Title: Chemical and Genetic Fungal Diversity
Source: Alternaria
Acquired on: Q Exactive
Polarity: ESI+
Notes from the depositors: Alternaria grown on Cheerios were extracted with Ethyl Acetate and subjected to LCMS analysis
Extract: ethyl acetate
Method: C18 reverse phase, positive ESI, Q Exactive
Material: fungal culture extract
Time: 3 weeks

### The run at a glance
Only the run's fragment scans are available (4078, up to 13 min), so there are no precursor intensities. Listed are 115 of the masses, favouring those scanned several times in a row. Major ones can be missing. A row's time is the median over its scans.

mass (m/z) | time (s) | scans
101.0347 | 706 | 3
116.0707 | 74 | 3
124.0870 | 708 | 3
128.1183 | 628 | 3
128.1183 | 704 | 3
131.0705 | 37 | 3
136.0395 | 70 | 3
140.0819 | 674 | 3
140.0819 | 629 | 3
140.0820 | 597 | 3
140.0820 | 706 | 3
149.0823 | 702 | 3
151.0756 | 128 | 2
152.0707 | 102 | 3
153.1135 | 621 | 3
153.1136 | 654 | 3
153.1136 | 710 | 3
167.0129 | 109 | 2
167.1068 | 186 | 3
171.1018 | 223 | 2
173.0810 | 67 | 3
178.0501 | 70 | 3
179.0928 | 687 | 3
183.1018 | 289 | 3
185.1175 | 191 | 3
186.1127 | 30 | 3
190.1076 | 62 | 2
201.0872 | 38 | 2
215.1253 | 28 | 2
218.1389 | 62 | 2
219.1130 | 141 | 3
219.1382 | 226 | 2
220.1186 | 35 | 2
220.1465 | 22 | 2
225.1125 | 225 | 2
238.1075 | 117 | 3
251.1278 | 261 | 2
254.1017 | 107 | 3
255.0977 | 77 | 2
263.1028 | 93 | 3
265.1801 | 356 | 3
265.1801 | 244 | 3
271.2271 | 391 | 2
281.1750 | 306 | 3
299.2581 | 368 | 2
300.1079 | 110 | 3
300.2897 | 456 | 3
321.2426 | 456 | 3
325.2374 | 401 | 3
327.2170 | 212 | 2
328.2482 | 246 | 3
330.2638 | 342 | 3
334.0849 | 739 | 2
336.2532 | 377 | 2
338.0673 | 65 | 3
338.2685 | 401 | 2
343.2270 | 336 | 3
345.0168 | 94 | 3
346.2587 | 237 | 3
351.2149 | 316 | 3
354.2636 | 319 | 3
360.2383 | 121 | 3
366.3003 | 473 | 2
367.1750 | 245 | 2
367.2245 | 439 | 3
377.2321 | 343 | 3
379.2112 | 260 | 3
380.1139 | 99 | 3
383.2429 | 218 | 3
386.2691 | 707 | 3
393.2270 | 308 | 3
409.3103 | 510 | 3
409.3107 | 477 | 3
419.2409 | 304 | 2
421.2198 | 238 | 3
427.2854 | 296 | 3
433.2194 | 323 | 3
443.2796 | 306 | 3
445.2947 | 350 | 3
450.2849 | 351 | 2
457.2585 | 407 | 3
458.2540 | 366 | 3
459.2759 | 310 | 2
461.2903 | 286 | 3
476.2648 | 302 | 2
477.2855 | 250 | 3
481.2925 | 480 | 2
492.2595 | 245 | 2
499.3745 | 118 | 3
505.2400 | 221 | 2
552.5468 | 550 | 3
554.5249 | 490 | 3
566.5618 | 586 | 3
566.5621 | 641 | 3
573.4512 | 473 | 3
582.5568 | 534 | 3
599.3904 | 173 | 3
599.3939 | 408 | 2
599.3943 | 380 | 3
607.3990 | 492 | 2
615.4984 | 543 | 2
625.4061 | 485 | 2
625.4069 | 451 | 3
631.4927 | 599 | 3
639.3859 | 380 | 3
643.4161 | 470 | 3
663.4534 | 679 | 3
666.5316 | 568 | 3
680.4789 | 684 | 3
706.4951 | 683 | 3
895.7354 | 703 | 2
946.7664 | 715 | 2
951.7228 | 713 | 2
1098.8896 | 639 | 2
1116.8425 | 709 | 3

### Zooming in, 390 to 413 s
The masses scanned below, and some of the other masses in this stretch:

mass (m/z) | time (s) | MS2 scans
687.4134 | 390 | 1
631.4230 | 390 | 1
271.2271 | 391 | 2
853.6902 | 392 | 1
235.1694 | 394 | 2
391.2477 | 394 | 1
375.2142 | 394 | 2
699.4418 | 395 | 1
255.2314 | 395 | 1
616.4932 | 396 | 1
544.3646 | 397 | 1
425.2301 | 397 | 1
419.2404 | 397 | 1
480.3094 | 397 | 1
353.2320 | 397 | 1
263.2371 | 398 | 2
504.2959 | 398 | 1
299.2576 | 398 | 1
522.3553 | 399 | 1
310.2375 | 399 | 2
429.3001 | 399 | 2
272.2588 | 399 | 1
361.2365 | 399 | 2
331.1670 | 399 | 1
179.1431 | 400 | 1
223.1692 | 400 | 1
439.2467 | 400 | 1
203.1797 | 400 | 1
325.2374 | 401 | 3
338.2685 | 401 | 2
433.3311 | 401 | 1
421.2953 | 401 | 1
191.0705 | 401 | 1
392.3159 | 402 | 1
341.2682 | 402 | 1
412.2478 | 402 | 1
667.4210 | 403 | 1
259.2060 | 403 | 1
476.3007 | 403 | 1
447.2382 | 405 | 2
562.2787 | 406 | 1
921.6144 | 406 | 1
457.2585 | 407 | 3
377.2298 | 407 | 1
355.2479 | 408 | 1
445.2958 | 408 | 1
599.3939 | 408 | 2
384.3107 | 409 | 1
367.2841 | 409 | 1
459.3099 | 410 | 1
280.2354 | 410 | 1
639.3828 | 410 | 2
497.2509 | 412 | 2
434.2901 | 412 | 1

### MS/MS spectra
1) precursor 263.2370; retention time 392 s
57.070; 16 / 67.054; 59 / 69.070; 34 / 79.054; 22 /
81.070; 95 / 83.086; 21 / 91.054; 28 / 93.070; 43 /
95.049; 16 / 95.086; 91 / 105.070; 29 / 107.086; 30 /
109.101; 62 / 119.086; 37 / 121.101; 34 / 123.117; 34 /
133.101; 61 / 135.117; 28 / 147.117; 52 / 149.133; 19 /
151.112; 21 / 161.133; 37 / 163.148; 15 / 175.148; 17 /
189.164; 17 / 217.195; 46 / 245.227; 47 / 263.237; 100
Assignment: Composition C18H31O+; not identified further. Class: Fatty Acyls.
Annotated peaks:
- 263.237 C18H31O+ (precursor)
- 245.227 C18H29+ (H2O lost)
- 217.195 C16H25+ (C2H6O lost)
- 189.164 C14H21+ (C4H10O lost)
- 175.148 C13H19+ (C5H12O lost)
- 163.148 C12H19+
- 161.133 C12H17+
- 151.112 C10H15O+
- 149.133 C11H17+
- 147.117 C11H15+
- 135.117 C10H15+
- 123.117 C9H15+
- 119.086 C9H11+
- 109.101 C8H13+
- 107.086 C8H11+
- 105.070 C8H9+
- 95.086 C7H11+
- 95.049 C6H7O+
- 93.070 C7H9+
- 91.054 C7H7+
- 83.086 C6H11+
- 81.070 C6H9+
- 79.054 C6H7+
- 69.070 C5H9+
- 67.054 C5H7+
- 57.070 C4H9+

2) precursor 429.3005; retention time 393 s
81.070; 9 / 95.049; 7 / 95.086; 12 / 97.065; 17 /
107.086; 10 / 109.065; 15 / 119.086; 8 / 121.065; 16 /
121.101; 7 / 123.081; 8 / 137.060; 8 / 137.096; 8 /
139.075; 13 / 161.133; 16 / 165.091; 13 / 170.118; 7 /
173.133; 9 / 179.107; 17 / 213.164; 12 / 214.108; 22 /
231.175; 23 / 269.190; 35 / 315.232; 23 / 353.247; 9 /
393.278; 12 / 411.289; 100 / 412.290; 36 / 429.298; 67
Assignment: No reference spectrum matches. Formula: undetermined. Small ions: 173.133 C13H17+, 170.118 C9H16NO2+, 165.091 C10H13O2+, 161.133 C12H17+, 139.075 C8H11O2+, 137.096 C9H13O+, 137.060 C8H9O2+, 123.081 C8H11O+, 121.065 C8H9O+, 119.086 C9H11+, 109.065 C7H9O+, 107.086 C8H11+, 97.065 C6H9O+, 95.086 C7H11+, 95.049 C6H7O+, 81.070 C6H9+.

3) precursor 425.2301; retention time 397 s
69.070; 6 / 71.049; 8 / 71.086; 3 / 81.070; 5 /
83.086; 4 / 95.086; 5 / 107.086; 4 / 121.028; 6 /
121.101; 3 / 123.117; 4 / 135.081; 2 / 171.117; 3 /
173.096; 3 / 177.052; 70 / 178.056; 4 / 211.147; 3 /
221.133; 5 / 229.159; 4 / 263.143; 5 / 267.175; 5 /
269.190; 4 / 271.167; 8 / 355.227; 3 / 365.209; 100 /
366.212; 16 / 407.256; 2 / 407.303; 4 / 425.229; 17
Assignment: Likely formula C24H34O5 ([M+Na]+, ion C24H34NaO5+).
Annotated peaks:
- 425.229 C24H34NaO5+ (precursor)
- 365.209 C22H30NaO3+ (C2H4O2 lost)
- 271.167 C16H24NaO2+
- 269.190 C19H25O+
- 267.175 C19H23O+
- 221.133 C17H17+
- 177.052 C8H10NaO3+
- 123.117 C9H15+
- 121.028 C7H5O2+
- 107.086 C8H11+
- 95.086 C7H11+
- 81.070 C6H9+
- 71.049 C4H7O+
- 69.070 C5H9+

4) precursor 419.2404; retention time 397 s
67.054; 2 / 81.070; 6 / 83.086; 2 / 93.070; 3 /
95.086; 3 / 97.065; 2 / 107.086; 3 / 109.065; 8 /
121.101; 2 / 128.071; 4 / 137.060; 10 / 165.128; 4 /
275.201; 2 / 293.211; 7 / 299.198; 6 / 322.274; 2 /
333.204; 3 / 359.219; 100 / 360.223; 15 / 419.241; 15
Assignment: Likely formula C22H36O6 ([M+Na]+, ion C22H36NaO6+).
Annotated peaks:
- 419.241 C22H36NaO6+ (precursor)
- 359.219 C20H32NaO4+ (C2H4O2 lost)
- 299.198 C18H28NaO2+
- 293.211 C18H29O3+
- 165.128 C11H17O+
- 137.060 C8H9O2+
- 109.065 C7H9O+
- 81.070 C6H9+

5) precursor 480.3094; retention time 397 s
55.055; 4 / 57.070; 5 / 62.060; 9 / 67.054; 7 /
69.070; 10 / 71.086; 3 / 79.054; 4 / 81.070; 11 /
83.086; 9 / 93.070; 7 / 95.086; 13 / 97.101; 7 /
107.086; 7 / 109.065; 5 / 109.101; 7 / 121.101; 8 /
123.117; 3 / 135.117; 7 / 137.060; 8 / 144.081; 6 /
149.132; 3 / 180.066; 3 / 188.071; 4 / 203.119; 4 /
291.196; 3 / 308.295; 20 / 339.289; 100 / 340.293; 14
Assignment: LPE 18:1, C23H46NO7P, [M+H]+; lysophosphatidylethanolamine by its class-specific fragments. Double-bond position and branching are not determined.
Annotated peaks:
- 339.289 C21H39O3+
- 308.295 C20H38NO+
- 144.081 C10H10N+
- 137.060 C8H9O2+
- 135.117 C10H15+
- 109.101 C8H13+
- 109.065 C7H9O+
- 107.086 C8H11+
- 97.101 C7H13+
- 95.086 C7H11+
- 93.070 C7H9+
- 83.086 C6H11+
- 81.070 C6H9+
- 69.070 C5H9+
- 67.054 C5H7+
- 62.060 C2H8NO+
- 57.070 C4H9+
- 55.055 C4H7+

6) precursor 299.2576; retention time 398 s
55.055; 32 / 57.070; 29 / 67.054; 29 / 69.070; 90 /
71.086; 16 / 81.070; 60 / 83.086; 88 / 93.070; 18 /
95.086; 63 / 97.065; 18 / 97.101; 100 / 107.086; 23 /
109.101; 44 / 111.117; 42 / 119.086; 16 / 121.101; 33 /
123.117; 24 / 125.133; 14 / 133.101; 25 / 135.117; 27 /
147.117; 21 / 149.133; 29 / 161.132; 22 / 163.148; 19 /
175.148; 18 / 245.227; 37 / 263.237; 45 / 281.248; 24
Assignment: Composition C18H35O3+; not identified further.
Annotated peaks:
- 281.248 C18H33O2+ (H2O lost)
- 263.237 C18H31O+ (2 H2O lost)
- 245.227 C18H29+ (3 H2O lost)
- 163.148 C12H19+
- 161.132 C12H17+
- 149.133 C11H17+
- 147.117 C11H15+
- 135.117 C10H15+
- 125.133 C9H17+
- 123.117 C9H15+
- 119.086 C9H11+
- 111.117 C8H15+
- 109.101 C8H13+
- 107.086 C8H11+
- 97.101 C7H13+
- 97.065 C6H9O+
- 95.086 C7H11+
- 93.070 C7H9+
- 83.086 C6H11+
- 81.070 C6H9+
- 71.086 C5H11+
- 69.070 C5H9+
- 67.054 C5H7+
- 57.070 C4H9+
- 55.055 C4H7+

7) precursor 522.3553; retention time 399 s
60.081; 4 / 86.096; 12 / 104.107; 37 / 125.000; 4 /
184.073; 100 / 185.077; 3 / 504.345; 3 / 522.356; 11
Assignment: [M+H]+ of LPC 18:1, C26H52NO7P (rule-based lipid annotation).
Annotated peaks:
- 522.356 C26H53NO7P+ (precursor)
- 184.073 C5H15NO4P+
- 125.000 C2H6O4P+
- 104.107 C5H14NO+
- 86.096 C5H12N+

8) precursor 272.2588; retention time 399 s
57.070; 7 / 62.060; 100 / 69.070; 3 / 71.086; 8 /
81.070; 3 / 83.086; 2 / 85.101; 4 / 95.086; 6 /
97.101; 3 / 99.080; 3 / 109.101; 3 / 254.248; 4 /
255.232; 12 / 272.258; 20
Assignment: Fragments are those of a N-acylethanolamine. Mass fits NAE 14:0, C16H33NO2, as [M+H]+.
Annotated peaks:
- 272.258 C16H34NO2+ (precursor)
- 255.232 C16H31O2+ (NH3 lost)
- 95.086 C7H11+
- 71.086 C5H11+
- 62.060 C2H8NO+
- 57.070 C4H9+

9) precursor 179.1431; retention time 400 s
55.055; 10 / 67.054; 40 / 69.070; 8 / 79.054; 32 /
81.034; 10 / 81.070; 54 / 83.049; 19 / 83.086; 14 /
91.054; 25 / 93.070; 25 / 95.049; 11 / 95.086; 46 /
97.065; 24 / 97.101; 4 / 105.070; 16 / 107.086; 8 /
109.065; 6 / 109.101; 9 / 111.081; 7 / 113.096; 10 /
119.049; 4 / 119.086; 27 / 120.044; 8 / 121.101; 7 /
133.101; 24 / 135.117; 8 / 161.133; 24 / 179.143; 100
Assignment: Composition C12H19O+; not identified further.
Annotated peaks:
- 179.143 C12H19O+ (precursor)
- 161.133 C12H17+ (H2O lost)
- 135.117 C10H15+ (C2H4O lost)
- 119.086 C9H11+ (C3H8O lost)
- 113.096 C7H13O+ (C5H6 lost)
- 111.081 C7H11O+ (C5H8 lost)
- 109.101 C8H13+ (C4H6O lost)
- 109.065 C7H9O+ (C5H10 lost)
- 107.086 C8H11+ (C4H8O lost)
- 105.070 C8H9+ (C4H10O lost)
- 97.101 C7H13+ (C5H6O lost)
- 97.065 C6H9O+ (C6H10 lost)
- 95.086 C7H11+ (C5H8O lost)
- 95.049 C6H7O+ (C6H12 lost)
- 93.070 C7H9+ (C5H10O lost)
- 91.054 C7H7+ (C5H12O lost)
- 83.086 C6H11+ (C6H8O lost)
- 83.049 C5H7O+ (C7H12 lost)
- 81.070 C6H9+ (C6H10O lost)
- 81.034 C5H5O+ (C7H14 lost)
- 79.054 C6H7+
- 69.070 C5H9+
- 67.054 C5H7+
- 55.055 C4H7+

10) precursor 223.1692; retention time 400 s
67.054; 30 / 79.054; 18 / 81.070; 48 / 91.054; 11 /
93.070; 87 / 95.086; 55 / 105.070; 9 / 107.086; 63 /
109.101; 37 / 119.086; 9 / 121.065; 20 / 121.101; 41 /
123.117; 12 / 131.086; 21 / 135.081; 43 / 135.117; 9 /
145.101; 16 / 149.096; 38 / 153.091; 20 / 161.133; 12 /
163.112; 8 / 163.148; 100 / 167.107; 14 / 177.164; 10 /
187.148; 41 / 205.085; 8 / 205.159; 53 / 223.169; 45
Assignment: Composition C14H23O2+; not identified further.
Annotated peaks:
- 223.169 C14H23O2+ (precursor)
- 205.159 C14H21O+ (H2O lost)
- 187.148 C14H19+ (2 H2O lost)
- 177.164 C13H21+ (CH2O2 lost)
- 167.107 C10H15O2+ (C4H8 lost)
- 163.148 C12H19+ (C2H4O2 lost)
- 163.112 C11H15O+ (C3H8O lost)
- 161.133 C12H17+ (C2H6O2 lost)
- 153.091 C9H13O2+ (C5H10 lost)
- 149.096 C10H13O+ (C4H10O lost)
- 145.101 C11H13+
- 135.117 C10H15+ (C4H8O2 lost)
- 135.081 C9H11O+ (C5H12O lost)
- 123.117 C9H15+
- 121.065 C8H9O+
- 119.086 C9H11+
- 109.101 C8H13+
- 107.086 C8H11+
- 105.070 C8H9+
- 95.086 C7H11+
- 93.070 C7H9+
- 91.054 C7H7+
- 81.070 C6H9+
- 79.054 C6H7+
- 67.054 C5H7+

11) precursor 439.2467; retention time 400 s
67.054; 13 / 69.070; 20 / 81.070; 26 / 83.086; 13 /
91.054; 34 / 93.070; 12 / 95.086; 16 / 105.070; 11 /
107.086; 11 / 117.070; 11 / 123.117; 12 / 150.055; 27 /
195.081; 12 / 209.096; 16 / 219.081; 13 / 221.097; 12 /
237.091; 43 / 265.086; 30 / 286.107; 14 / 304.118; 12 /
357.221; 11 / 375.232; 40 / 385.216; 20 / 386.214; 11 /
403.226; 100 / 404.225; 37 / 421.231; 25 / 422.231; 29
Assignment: Composition C27H35O5+; not identified further.
Annotated peaks:
- 403.226 C27H31O3+ (2 H2O lost)
- 385.216 C27H29O2+ (3 H2O lost)
- 375.232 C26H31O2+ (CH2O2 + H2O lost)
- 357.221 C26H29O+
- 265.086 C17H13O3+
- 237.091 C16H13O2+
- 221.097 C16H13O+
- 219.081 C16H11O+
- 209.096 C15H13O+
- 195.081 C14H11O+
- 123.117 C9H15+
- 117.070 C9H9+
- 107.086 C8H11+
- 105.070 C8H9+
- 95.086 C7H11+
- 93.070 C7H9+
- 91.054 C7H7+
- 83.086 C6H11+
- 81.070 C6H9+
- 69.070 C5H9+
- 67.054 C5H7+

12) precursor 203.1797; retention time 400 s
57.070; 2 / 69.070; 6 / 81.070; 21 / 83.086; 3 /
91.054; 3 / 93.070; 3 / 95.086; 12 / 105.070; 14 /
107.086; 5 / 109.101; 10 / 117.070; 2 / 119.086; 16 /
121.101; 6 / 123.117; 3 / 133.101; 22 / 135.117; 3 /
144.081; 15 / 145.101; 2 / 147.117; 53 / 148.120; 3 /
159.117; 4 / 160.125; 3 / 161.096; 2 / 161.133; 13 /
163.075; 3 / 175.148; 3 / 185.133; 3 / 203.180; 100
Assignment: Composition C15H23+; not identified further.
Annotated peaks:
- 203.180 C15H23+ (precursor)
- 175.148 C13H19+ (C2H4 lost)
- 161.133 C12H17+ (C3H6 lost)
- 159.117 C12H15+ (C3H8 lost)
- 147.117 C11H15+ (C4H8 lost)
- 135.117 C10H15+ (C5H8 lost)
- 123.117 C9H15+ (C6H8 lost)
- 119.086 C9H11+ (C6H12 lost)
- 109.101 C8H13+ (C7H10 lost)
- 107.086 C8H11+ (C7H12 lost)
- 105.070 C8H9+ (C7H14 lost)
- 95.086 C7H11+
- 93.070 C7H9+
- 91.054 C7H7+
- 83.086 C6H11+
- 81.070 C6H9+
- 69.070 C5H9+

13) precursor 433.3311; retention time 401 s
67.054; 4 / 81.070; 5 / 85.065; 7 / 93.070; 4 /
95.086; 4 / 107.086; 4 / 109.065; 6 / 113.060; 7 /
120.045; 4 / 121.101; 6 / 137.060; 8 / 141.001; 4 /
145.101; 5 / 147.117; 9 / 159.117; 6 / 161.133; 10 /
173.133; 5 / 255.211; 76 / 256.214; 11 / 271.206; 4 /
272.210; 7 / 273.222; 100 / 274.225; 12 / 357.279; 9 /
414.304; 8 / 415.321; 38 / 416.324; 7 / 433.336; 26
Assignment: Likely formula C27H44O4 ([M+H]+, ion C27H45O4+).
Annotated peaks:
- 433.336 C27H45O4+ (precursor)
- 415.321 C27H43O3+ (H2O lost)
- 357.279 C24H37O2+ (C3H8O2 lost)
- 273.222 C19H29O+
- 255.211 C19H27+
- 173.133 C13H17+
- 161.133 C12H17+
- 159.117 C12H15+
- 147.117 C11H15+
- 145.101 C11H13+
- 137.060 C8H9O2+
- 113.060 C6H9O2+
- 109.065 C7H9O+
- 95.086 C7H11+
- 93.070 C7H9+
- 85.065 C5H9O+
- 81.070 C6H9+

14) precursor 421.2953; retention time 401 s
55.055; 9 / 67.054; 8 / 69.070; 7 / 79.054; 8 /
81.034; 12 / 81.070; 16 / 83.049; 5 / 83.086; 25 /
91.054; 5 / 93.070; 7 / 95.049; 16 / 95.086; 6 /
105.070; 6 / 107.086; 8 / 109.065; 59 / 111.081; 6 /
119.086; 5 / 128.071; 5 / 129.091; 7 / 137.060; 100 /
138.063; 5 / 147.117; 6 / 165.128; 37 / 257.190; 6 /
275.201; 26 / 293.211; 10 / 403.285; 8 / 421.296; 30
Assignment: Tentative composition C25H41O5+.
Annotated peaks:
- 421.296 C25H41O5+ (precursor)
- 403.285 C25H39O4+ (H2O lost)
- 293.211 C18H29O3+
- 275.201 C18H27O2+
- 257.190 C18H25O+
- 165.128 C11H17O+
- 147.117 C11H15+
- 137.060 C8H9O2+
- 129.091 C7H13O2+
- 119.086 C9H11+
- 111.081 C7H11O+
- 109.065 C7H9O+
- 107.086 C8H11+
- 105.070 C8H9+
- 95.086 C7H11+
- 95.049 C6H7O+
- 93.070 C7H9+
- 91.054 C7H7+
- 83.086 C6H11+
- 83.049 C5H7O+
- 81.070 C6H9+
- 81.034 C5H5O+
- 79.054 C6H7+
- 69.070 C5H9+
- 67.054 C5H7+
- 55.055 C4H7+

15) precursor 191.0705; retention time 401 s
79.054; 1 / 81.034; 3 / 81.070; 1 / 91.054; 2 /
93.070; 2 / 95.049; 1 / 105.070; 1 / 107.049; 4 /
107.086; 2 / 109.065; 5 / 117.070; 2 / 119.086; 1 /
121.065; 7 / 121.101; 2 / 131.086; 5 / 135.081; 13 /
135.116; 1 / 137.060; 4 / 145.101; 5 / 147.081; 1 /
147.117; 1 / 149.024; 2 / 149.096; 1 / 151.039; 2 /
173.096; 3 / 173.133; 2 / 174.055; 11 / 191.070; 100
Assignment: Composition C11H11O3+; not identified further.
Annotated peaks:
- 191.070 C11H11O3+ (precursor)
- 151.039 C8H7O3+ (C3H4 lost)
- 149.024 C8H5O3+ (C3H6 lost)
- 147.081 C10H11O+ (CO2 lost)
- 137.060 C8H9O2+ (C3H2O lost)
- 135.081 C9H11O+ (C2O2 lost)
- 121.065 C8H9O+ (C3H2O2 lost)
- 119.086 C9H11+ (C2O3 lost)
- 117.070 C9H9+ (C2H2O3 lost)
- 109.065 C7H9O+ (C4H2O2 lost)
- 107.086 C8H11+ (C3O3 lost)
- 107.049 C7H7O+ (C4H4O2 lost)
- 105.070 C8H9+ (C3H2O3 lost)
- 95.049 C6H7O+ (C5H4O2 lost)
- 93.070 C7H9+ (C4H2O3 lost)
- 91.054 C7H7+
- 81.034 C5H5O+
- 79.054 C6H7+

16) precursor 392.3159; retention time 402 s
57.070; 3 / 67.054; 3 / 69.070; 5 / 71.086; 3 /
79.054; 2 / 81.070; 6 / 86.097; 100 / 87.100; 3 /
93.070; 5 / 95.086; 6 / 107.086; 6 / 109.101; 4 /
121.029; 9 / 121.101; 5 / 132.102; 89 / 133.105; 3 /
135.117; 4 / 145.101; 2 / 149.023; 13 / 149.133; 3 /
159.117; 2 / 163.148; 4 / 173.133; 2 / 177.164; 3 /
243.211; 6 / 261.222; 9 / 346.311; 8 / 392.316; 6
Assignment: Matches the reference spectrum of FA 18:3 amide of leucine: C24H41NO3, ion [M+H]+. Belongs to N-acyl amide.
Annotated peaks:
- 392.316 C24H42NO3+ (precursor)
- 346.311 C23H40NO+ (CH2O2 lost)
- 261.222 C18H29O+
- 243.211 C18H27+
- 177.164 C13H21+
- 173.133 C13H17+
- 163.148 C12H19+
- 159.117 C12H15+
- 149.133 C11H17+
- 149.023 C8H5O3+
- 145.101 C11H13+
- 135.117 C10H15+
- 132.102 C6H14NO2+
- 109.101 C8H13+
- 107.086 C8H11+
- 95.086 C7H11+
- 93.070 C7H9+
- 86.097 C5H12N+
- 81.070 C6H9+
- 79.054 C6H7+

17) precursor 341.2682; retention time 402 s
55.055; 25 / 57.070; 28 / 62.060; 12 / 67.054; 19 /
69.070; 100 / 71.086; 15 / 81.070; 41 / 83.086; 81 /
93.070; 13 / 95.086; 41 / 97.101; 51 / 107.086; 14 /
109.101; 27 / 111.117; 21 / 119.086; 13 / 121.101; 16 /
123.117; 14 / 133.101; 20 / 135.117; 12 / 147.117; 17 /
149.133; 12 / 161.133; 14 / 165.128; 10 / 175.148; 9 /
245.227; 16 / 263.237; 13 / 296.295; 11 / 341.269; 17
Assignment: Composition C20H37O4+; not identified further. Class: Fatty Acyls.
Annotated peaks:
- 341.269 C20H37O4+ (precursor)
- 263.237 C18H31O+ (C2H6O3 lost)
- 245.227 C18H29+
- 175.148 C13H19+
- 165.128 C11H17O+
- 161.133 C12H17+
- 149.133 C11H17+
- 147.117 C11H15+
- 135.117 C10H15+
- 123.117 C9H15+
- 119.086 C9H11+
- 111.117 C8H15+
- 109.101 C8H13+
- 107.086 C8H11+
- 97.101 C7H13+
- 95.086 C7H11+
- 93.070 C7H9+
- 83.086 C6H11+
- 81.070 C6H9+
- 71.086 C5H11+
- 69.070 C5H9+
- 67.054 C5H7+
- 57.070 C4H9+
- 55.055 C4H7+

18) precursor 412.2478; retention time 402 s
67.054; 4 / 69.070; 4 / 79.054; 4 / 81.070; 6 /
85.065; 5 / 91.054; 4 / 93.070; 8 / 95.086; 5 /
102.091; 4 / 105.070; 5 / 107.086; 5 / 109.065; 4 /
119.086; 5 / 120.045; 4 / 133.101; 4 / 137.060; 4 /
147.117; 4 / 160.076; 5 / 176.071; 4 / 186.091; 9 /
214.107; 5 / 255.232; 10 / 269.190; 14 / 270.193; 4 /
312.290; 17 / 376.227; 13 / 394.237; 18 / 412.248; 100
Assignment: Tentative composition C25H34NO4+. A better scan would help confirm this.
Annotated peaks:
- 412.248 C25H34NO4+ (precursor)
- 394.237 C25H32NO3+ (H2O lost)
- 376.227 C25H30NO2+ (2 H2O lost)
- 269.190 C19H25O+
- 214.107 C10H16NO4+
- 186.091 C12H12NO+
- 176.071 C10H10NO2+
- 160.076 C10H10NO+
- 147.117 C11H15+
- 137.060 C8H9O2+
- 120.045 C7H6NO+
- 119.086 C9H11+
- 109.065 C7H9O+
- 107.086 C8H11+
- 105.070 C8H9+
- 102.091 C5H12NO+
- 95.086 C7H11+
- 93.070 C7H9+
- 91.054 C7H7+
- 85.065 C5H9O+
- 81.070 C6H9+
- 79.054 C6H7+
- 69.070 C5H9+
- 67.054 C5H7+

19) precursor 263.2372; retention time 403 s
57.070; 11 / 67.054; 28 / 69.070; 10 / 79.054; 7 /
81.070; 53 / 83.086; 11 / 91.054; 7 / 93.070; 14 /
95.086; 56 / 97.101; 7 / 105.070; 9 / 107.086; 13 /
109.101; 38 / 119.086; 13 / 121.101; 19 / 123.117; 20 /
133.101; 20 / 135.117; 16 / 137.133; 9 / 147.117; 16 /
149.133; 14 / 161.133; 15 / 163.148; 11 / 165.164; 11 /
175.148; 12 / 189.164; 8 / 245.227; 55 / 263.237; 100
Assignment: Composition C18H31O+; not identified further. Class: Fatty Acyls.
Annotated peaks:
- 263.237 C18H31O+ (precursor)
- 245.227 C18H29+ (H2O lost)
- 189.164 C14H21+ (C4H10O lost)
- 175.148 C13H19+ (C5H12O lost)
- 165.164 C12H21+ (C6H10O lost)
- 163.148 C12H19+
- 161.133 C12H17+
- 149.133 C11H17+
- 147.117 C11H15+
- 137.133 C10H17+
- 135.117 C10H15+
- 123.117 C9H15+
- 119.086 C9H11+
- 109.101 C8H13+
- 107.086 C8H11+
- 105.070 C8H9+
- 97.101 C7H13+
- 95.086 C7H11+
- 93.070 C7H9+
- 91.054 C7H7+
- 83.086 C6H11+
- 81.070 C6H9+
- 79.054 C6H7+
- 69.070 C5H9+
- 67.054 C5H7+
- 57.070 C4H9+

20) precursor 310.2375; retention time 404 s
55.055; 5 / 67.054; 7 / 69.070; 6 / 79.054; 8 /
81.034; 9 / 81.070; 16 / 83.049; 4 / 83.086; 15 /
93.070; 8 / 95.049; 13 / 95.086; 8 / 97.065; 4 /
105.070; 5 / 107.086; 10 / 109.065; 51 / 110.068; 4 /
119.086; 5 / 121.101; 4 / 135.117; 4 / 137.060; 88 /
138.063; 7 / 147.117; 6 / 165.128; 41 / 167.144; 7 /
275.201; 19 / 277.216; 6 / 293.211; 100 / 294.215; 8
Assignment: Composition C18H32NO3+; not identified further.
Annotated peaks:
- 293.211 C18H29O3+ (NH3 lost)
- 275.201 C18H27O2+ (H2O + NH3 lost)
- 167.144 C11H19O+
- 165.128 C11H17O+
- 147.117 C11H15+
- 137.060 C8H9O2+
- 119.086 C9H11+
- 109.065 C7H9O+
- 107.086 C8H11+
- 105.070 C8H9+
- 95.086 C7H11+
- 95.049 C6H7O+
- 93.070 C7H9+
- 83.086 C6H11+
- 83.049 C5H7O+
- 81.070 C6H9+
- 81.034 C5H5O+
- 79.054 C6H7+
- 69.070 C5H9+
- 67.054 C5H7+
- 55.055 C4H7+

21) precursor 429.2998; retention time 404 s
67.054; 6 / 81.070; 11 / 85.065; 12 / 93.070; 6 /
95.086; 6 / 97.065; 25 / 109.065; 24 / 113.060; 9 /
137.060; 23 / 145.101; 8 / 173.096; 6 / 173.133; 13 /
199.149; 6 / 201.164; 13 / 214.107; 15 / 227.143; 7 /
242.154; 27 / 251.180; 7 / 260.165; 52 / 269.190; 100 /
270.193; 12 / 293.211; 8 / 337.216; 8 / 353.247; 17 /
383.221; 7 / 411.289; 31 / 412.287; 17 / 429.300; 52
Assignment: Likely formula C27H40O4 ([M+H]+, ion C27H41O4+). Class: Steroids and steroid derivatives.
Annotated peaks:
- 429.300 C27H41O4+ (precursor)
- 411.289 C27H39O3+ (H2O lost)
- 353.247 C24H33O2+ (C3H8O2 lost)
- 293.211 C18H29O3+
- 269.190 C19H25O+
- 251.180 C19H23+
- 227.143 C16H19O+
- 201.164 C15H21+
- 199.149 C15H19+
- 173.133 C13H17+
- 173.096 C12H13O+
- 145.101 C11H13+
- 137.060 C8H9O2+
- 113.060 C6H9O2+
- 109.065 C7H9O+
- 97.065 C6H9O+
- 95.086 C7H11+
- 93.070 C7H9+
- 85.065 C5H9O+
- 81.070 C6H9+
- 67.054 C5H7+
Possible structures for C27H40O4 [M+H]+ (probability):
- CC1C2C(CC3C4CCC5=CC(=O)CCC5(C)C4CCC32C)OC12CCC(C)(CO)O2 (in silico) 0.06
- CC1C2C(CC3C4CC=C5CC(=O)CCC5(C)C4CCC32C)OC12CCC(C)(O)CO2 0.04
- CC(CCC1OC2CC3C4CCC5=CC(=O)CCC5(C)C4CCC3(C)C2C1C)C(=O)O 0.04
- none of these 0.86

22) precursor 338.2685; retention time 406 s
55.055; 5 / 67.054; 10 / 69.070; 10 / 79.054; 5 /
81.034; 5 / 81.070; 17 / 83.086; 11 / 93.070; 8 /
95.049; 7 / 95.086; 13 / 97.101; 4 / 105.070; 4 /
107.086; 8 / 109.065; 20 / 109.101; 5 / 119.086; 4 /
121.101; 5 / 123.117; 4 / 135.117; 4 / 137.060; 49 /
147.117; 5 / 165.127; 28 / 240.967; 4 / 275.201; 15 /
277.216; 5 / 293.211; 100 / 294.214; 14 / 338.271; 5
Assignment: Composition C20H36NO3+; not identified further.
Annotated peaks:
- 338.271 C20H36NO3+ (precursor)
- 293.211 C18H29O3+ (C2H7N lost)
- 277.216 C18H29O2+ (C2H7NO lost)
- 275.201 C18H27O2+
- 165.127 C11H17O+
- 147.117 C11H15+
- 137.060 C8H9O2+
- 119.086 C9H11+
- 109.101 C8H13+
- 109.065 C7H9O+
- 107.086 C8H11+
- 105.070 C8H9+
- 97.101 C7H13+
- 95.086 C7H11+
- 95.049 C6H7O+
- 93.070 C7H9+
- 83.086 C6H11+
- 81.070 C6H9+
- 81.034 C5H5O+
- 79.054 C6H7+
- 69.070 C5H9+
- 67.054 C5H7+
- 55.055 C4H7+

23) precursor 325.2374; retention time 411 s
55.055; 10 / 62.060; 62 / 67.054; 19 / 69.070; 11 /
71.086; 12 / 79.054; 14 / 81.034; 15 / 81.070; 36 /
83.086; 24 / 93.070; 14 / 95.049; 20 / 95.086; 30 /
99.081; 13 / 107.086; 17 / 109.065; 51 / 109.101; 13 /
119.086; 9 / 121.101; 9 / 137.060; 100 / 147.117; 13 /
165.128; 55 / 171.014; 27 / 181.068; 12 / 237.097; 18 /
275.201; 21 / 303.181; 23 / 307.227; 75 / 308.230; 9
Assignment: Likely formula C19H32O4 ([M+H]+, ion C19H33O4+).
Annotated peaks:
- 307.227 C19H31O3+ (H2O lost)
- 275.201 C18H27O2+
- 165.128 C11H17O+
- 147.117 C11H15+
- 137.060 C8H9O2+
- 119.086 C9H11+
- 109.101 C8H13+
- 109.065 C7H9O+
- 107.086 C8H11+
- 99.081 C6H11O+
- 95.086 C7H11+
- 95.049 C6H7O+
- 93.070 C7H9+
- 83.086 C6H11+
- 81.070 C6H9+
- 81.034 C5H5O+
- 79.054 C6H7+
- 71.086 C5H11+
- 69.070 C5H9+
- 67.054 C5H7+
- 55.055 C4H7+

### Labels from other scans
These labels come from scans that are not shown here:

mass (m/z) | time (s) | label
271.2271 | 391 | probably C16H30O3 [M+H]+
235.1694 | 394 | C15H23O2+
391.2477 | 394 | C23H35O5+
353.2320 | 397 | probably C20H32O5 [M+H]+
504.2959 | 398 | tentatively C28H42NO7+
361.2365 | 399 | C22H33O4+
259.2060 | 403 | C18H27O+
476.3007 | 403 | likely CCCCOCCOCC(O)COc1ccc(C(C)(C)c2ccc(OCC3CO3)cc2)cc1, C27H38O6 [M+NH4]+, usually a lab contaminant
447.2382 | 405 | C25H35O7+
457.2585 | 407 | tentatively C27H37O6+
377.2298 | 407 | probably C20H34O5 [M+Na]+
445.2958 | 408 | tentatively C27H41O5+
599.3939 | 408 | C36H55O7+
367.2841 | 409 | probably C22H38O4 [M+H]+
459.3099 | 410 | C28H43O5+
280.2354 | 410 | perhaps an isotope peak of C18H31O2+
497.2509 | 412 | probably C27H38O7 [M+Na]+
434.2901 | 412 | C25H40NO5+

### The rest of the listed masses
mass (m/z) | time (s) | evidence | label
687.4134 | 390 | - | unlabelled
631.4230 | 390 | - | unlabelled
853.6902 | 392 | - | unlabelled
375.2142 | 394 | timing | probably [M+Na]+ of the molecule that gives 353.2320 (C20H32O5)
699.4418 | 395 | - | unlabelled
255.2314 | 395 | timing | probably [M+H-NH3]+ of the molecule that gives 272.2588 (NAE 14:0)
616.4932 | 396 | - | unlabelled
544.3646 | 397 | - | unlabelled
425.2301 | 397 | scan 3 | probably C24H34O5 [M+Na]+
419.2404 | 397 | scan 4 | probably C22H36O6 [M+Na]+
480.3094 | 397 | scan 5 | LPE 18:1, C23H46NO7P [M+H]+
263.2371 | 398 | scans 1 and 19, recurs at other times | C18H31O+ (perhaps background, or a peak's tail)
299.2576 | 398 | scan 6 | C18H35O3+
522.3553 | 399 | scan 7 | LPC 18:1, C26H52NO7P [M+H]+
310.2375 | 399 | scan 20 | C18H32NO3+
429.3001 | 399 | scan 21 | probably C27H40O4 [M+H]+
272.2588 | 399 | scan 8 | NAE 14:0, C16H33NO2 [M+H]+
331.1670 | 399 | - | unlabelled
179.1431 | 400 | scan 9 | C12H19O+
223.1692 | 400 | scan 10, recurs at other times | C14H23O2+ (perhaps background, or a peak's tail)
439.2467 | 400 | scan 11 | C27H35O5+
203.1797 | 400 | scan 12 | C15H23+
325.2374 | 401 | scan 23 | probably C19H32O4 [M+H]+
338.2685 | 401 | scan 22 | C20H36NO3+
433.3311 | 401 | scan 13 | probably C27H44O4 [M+H]+
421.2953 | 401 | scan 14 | tentatively C25H41O5+
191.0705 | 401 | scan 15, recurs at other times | C11H11O3+ (perhaps background, or a peak's tail)
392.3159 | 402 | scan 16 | putatively FA 18:3 amide of leucine, C24H41NO3 [M+H]+
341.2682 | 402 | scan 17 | C20H37O4+
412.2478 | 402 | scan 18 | tentatively C25H34NO4+
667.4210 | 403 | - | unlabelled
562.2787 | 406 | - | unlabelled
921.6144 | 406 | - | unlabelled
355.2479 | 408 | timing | probably [M+H]+ of the molecule that gives 377.2298 (C20H34O5)
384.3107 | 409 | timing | probably [M+NH4]+ of the molecule that gives 367.2841 (C22H38O4)
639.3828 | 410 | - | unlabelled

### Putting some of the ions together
- At 397 s, 2 masses probably come from one molecule, C20H32O5: 353.2320 [M+H]+ and 375.2142 [M+Na]+.
- At 399 s, 2 masses probably come from one molecule, NAE 14:0 (C16H33NO2): 272.2588 [M+H]+ and 255.2314 [M+H-NH3]+.
- At 407 s, 2 masses probably come from one molecule, C20H34O5: 377.2298 [M+Na]+ and 355.2479 [M+H]+.
- At 409 s, 2 masses probably come from one molecule, C22H38O4: 367.2841 [M+H]+ and 384.3107 [M+NH4]+.